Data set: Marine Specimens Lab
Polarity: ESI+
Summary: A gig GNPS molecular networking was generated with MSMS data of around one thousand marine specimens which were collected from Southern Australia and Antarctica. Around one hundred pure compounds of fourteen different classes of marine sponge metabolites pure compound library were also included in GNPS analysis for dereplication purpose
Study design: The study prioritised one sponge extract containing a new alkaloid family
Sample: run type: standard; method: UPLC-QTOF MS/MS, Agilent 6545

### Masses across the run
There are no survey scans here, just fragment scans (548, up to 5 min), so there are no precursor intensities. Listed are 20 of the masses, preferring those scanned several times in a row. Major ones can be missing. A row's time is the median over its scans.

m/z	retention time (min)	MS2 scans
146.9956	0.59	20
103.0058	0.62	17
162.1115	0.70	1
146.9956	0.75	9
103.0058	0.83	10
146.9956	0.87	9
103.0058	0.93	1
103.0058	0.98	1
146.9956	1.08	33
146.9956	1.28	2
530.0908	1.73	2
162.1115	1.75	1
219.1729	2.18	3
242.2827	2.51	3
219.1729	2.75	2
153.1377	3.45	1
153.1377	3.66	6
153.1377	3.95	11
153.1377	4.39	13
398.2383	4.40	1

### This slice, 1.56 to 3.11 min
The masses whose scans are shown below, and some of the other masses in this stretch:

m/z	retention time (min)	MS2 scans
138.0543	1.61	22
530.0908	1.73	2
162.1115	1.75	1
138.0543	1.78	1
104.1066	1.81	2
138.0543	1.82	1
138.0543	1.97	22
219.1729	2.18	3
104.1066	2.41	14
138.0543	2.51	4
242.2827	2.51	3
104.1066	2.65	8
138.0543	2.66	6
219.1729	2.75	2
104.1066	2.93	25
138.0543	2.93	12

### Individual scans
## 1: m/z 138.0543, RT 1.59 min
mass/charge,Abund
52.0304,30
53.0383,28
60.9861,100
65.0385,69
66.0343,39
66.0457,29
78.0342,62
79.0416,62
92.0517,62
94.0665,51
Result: Assigned ions: 94.0665 C6H8N+, 78.0342 C5H4N+, 66.0343 C4H4N+, 65.0385 C5H5+, 53.0383 C4H5+. Composition C7H8NO2+; not identified further. Confidence 1.00.

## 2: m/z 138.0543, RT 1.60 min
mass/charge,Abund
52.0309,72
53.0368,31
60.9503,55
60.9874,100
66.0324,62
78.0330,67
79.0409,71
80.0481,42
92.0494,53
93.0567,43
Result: Composition C7H8NO2+; not identified further. Confidence 1.00. Class: Pyridines and derivatives.

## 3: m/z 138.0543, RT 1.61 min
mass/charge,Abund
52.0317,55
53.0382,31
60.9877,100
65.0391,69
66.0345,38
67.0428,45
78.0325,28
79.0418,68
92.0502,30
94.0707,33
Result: Composition C7H8NO2+; not identified further. Confidence 1.00. Class: Pyridines and derivatives.

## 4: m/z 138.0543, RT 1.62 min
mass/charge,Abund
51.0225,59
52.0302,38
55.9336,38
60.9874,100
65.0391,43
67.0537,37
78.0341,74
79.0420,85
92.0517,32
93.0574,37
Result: Fragment formulas: 78.0341 C5H4N+, 67.0537 C5H7+, 65.0391 C5H5+, 51.0225 C4H3+. Composition C7H8NO2+; not identified further. Confidence 1.00. Class: Pyridines and derivatives.

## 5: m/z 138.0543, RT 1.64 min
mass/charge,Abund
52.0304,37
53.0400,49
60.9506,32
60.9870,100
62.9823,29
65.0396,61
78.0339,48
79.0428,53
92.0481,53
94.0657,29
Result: Fragment formulas: 92.0481 C6H6N+, 65.0396 C5H5+. Composition C7H8NO2+; not identified further. Confidence 1.00.

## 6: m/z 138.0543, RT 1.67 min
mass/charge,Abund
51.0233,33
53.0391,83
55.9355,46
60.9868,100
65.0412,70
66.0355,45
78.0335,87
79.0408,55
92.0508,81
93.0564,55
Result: Composition C7H8NO2+; not identified further. Confidence 1.00. Class: Pyridines and derivatives.

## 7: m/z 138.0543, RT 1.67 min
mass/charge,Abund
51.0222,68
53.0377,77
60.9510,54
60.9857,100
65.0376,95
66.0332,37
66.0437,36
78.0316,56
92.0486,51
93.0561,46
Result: Composition C7H8NO2+; not identified further. Confidence 1.00. Class: Pyridines and derivatives.

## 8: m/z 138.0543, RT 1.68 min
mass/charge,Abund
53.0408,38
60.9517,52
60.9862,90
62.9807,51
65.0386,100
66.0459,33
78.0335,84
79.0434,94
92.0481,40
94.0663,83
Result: Composition C7H8NO2+; not identified further. A better scan would help confirm this. Much of the strong signal is not assigned to this ion.

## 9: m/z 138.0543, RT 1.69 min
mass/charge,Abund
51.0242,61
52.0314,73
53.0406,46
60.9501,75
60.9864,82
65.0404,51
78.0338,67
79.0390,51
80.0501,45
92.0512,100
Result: Peaks explained: 80.0501 C5H6N+, 78.0338 C5H4N+, 51.0242 C4H3+. Composition C7H8NO2+; not identified further.

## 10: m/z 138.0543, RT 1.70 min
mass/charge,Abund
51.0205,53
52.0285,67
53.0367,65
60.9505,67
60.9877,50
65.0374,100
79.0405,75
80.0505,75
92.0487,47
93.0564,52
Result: Composition C7H8NO2+; not identified further. A better scan would help confirm this. Much of the strong signal is not assigned to this ion.

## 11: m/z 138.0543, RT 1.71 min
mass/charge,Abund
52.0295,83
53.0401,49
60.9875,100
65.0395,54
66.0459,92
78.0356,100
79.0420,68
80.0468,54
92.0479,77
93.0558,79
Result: Fragment formulas: 92.0479 C6H6N+, 65.0395 C5H5+. Composition C7H8NO2+; not identified further. Confidence 1.00. Class: Pyridines and derivatives.

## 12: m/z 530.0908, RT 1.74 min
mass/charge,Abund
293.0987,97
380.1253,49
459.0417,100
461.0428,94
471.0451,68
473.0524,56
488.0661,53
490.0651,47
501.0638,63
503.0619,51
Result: No confident match or formula.

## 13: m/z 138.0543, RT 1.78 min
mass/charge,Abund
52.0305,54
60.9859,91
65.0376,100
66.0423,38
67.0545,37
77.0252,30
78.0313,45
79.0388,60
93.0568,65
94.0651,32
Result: Composition C7H8NO2+; not identified further. Much of the strong signal is not assigned to this ion.

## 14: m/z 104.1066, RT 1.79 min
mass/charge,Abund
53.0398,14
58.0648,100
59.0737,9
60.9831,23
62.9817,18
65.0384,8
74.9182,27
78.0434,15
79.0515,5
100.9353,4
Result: Ion formula probably C5H14NO+. Confidence 0.83.

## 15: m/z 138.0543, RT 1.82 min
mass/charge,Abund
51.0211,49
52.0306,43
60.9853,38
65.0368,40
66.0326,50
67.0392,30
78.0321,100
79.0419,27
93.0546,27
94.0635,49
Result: Composition C7H8NO2+; not identified further. A better scan would help confirm this. Much of the strong signal is not assigned to this ion.

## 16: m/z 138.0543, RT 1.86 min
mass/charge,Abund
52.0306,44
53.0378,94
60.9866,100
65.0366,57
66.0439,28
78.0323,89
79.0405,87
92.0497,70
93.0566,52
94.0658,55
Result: Composition C7H8NO2+; not identified further. Confidence 1.00. Class: Pyridines and derivatives.

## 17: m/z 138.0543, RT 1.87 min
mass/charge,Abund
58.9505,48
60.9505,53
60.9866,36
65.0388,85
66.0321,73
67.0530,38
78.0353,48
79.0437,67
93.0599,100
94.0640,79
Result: Composition C7H8NO2+; not identified further. A better scan would help confirm this. Much of the strong signal is not assigned to this ion.

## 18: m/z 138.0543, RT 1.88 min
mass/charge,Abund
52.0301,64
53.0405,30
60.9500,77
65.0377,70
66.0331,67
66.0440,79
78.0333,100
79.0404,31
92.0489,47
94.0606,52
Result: Composition C7H8NO2+; not identified further. Confidence 0.98. Class: Pyridines and derivatives. A better scan would help confirm this.

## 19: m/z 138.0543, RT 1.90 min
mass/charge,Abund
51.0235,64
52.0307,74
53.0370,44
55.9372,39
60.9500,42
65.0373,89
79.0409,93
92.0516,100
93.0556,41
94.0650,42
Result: Composition C7H8NO2+; not identified further. A better scan would help confirm this.

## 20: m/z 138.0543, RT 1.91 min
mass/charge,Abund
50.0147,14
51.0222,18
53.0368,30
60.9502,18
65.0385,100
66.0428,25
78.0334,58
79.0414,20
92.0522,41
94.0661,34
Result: Composition C7H8NO2+; not identified further. Confidence 0.98. Class: Pyridines and derivatives. A better scan would help confirm this.

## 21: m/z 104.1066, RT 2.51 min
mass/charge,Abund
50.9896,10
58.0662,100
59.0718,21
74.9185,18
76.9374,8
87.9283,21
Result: Composition C5H14NO+; not identified further. Confidence 1.00. Class: Organonitrogen compounds.

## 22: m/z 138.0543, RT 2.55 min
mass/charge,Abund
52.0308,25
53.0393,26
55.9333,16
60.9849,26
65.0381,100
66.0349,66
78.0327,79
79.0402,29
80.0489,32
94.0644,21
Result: Composition C7H8NO2+; not identified further. Confidence 1.00. Class: Pyridines and derivatives.

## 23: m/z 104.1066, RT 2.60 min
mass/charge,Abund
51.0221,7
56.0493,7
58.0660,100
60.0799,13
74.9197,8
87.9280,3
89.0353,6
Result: Composition C5H14NO+; not identified further. Confidence 1.00.

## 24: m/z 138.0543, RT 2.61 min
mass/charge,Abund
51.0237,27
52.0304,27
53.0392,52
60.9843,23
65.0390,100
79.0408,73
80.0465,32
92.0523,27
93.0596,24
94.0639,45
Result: Assigned product ions: 65.0390 C5H5+, 53.0392 C4H5+. Composition C7H8NO2+; not identified further. Confidence 1.00. Class: Pyridines and derivatives.

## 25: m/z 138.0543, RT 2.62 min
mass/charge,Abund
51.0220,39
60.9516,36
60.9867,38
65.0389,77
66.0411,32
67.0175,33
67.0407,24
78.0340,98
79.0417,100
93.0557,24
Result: Peaks explained: 78.0340 C5H4N+, 65.0389 C5H5+. Composition C7H8NO2+; not identified further. Confidence 1.00.

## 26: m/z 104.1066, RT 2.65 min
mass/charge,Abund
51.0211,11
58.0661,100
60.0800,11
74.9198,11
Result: Composition C5H14NO+; not identified further. Confidence 1.00.

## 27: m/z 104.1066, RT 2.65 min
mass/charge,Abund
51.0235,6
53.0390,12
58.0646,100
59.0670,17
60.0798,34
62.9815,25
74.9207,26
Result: Composition C5H14NO+; not identified further. Confidence 1.00. Class: Organonitrogen compounds.

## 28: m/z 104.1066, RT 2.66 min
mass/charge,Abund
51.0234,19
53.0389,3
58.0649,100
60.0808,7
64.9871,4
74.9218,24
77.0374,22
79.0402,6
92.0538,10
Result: Composition C5H14NO+; not identified further. Confidence 1.00. Class: Organonitrogen compounds.

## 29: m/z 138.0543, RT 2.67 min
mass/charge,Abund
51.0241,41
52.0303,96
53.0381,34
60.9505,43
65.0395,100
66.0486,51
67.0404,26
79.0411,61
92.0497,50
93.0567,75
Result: Composition C7H8NO2+; not identified further. Confidence 1.00. Class: Pyridines and derivatives.

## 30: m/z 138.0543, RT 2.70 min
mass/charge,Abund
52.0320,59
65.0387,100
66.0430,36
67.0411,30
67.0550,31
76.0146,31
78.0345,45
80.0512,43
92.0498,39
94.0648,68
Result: Composition C7H8NO2+; not identified further. Confidence 1.00. Class: Pyridines and derivatives.

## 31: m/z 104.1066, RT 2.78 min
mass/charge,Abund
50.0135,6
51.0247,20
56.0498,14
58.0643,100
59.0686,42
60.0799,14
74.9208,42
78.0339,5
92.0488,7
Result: Peaks explained: 60.0799 C3H10N+, 58.0643 C3H8N+. Composition C5H14NO+; not identified further. Confidence 1.00.

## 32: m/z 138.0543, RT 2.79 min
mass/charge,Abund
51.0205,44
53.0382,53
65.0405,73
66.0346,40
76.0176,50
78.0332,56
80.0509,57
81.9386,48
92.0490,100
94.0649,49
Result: Composition C7H8NO2+; not identified further. Confidence 1.00. Class: Pyridines and derivatives.

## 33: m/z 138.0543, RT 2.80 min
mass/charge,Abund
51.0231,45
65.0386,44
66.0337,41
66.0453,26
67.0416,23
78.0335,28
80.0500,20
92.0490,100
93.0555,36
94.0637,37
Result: Fragment formulas: 92.0490 C6H6N+, 51.0231 C4H3+. Composition C7H8NO2+; not identified further. Confidence 1.00. Class: Pyridines and derivatives.

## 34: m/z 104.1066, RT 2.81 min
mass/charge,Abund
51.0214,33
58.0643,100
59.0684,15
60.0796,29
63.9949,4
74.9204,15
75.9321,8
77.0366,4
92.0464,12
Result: Fragment formulas: 60.0796 C3H10N+, 58.0643 C3H8N+. Composition C5H14NO+; not identified further. Confidence 1.00. Class: Organonitrogen compounds.

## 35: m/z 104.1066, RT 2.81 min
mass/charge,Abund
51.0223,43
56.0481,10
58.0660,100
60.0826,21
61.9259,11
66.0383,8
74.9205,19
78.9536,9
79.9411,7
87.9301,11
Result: Composition C5H14NO+; not identified further. Confidence 1.00. Class: Organonitrogen compounds.

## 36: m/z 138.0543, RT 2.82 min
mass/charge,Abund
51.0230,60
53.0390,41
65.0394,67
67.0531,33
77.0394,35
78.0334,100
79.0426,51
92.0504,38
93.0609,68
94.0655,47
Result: Fragments: 94.0655 C6H8N+, 78.0334 C5H4N+, 65.0394 C5H5+, 51.0230 C4H3+. Composition C7H8NO2+; not identified further. Confidence 1.00. Class: Pyridines and derivatives.

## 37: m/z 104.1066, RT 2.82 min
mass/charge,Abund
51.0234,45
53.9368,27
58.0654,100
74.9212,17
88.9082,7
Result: Composition C5H14NO+; not identified further. Confidence 1.00. Class: Organonitrogen compounds.

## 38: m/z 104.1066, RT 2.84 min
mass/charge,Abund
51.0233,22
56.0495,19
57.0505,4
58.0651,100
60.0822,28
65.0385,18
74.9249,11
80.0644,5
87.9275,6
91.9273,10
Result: Peaks explained: 60.0822 C3H10N+, 58.0651 C3H8N+, 56.0495 C3H6N+. Composition C5H14NO+; not identified further. Confidence 1.00.

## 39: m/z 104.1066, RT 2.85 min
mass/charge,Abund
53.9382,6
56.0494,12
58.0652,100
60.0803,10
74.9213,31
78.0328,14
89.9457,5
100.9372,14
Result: Composition C5H14NO+; not identified further. Confidence 1.00. Class: Organonitrogen compounds.

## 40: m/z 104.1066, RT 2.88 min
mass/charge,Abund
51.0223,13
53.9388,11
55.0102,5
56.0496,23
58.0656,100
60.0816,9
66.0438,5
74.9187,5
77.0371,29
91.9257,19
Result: Composition C5H14NO+; not identified further. Confidence 1.00. Class: Organonitrogen compounds.

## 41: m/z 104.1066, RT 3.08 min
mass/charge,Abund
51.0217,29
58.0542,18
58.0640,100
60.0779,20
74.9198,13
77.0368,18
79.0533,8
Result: Composition C5H14NO+; not identified further. Confidence 0.98. Class: Organonitrogen compounds. A better scan would help confirm this.

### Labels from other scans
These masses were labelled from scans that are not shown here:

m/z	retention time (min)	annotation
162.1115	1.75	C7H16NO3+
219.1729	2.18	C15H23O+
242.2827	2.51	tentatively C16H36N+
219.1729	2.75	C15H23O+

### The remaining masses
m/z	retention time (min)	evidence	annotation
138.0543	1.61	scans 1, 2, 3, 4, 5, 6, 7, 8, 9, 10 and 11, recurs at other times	C7H8NO2+ (perhaps background, or a peak's tail)
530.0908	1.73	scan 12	unlabelled
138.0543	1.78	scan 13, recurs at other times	probably C7H8NO2+ (the spectrum may be mixed) (perhaps background, or a peak's tail)
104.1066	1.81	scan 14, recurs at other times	tentatively C5H14NO+ (perhaps background, or a peak's tail)
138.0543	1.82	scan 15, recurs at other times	probably C7H8NO2+ (the spectrum may be mixed) (perhaps background, or a peak's tail)
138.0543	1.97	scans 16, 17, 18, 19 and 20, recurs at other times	C7H8NO2+ (perhaps background, or a peak's tail)
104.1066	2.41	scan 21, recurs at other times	C5H14NO+ (perhaps background, or a peak's tail)
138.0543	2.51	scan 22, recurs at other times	C7H8NO2+ (perhaps background, or a peak's tail)
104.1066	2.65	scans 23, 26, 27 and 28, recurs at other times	C5H14NO+ (perhaps background, or a peak's tail)
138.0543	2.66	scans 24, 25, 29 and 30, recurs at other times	C7H8NO2+ (perhaps background, or a peak's tail)
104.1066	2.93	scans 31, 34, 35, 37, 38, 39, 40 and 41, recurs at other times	C5H14NO+ (perhaps background, or a peak's tail)
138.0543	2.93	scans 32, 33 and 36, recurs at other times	C7H8NO2+ (perhaps background, or a peak's tail)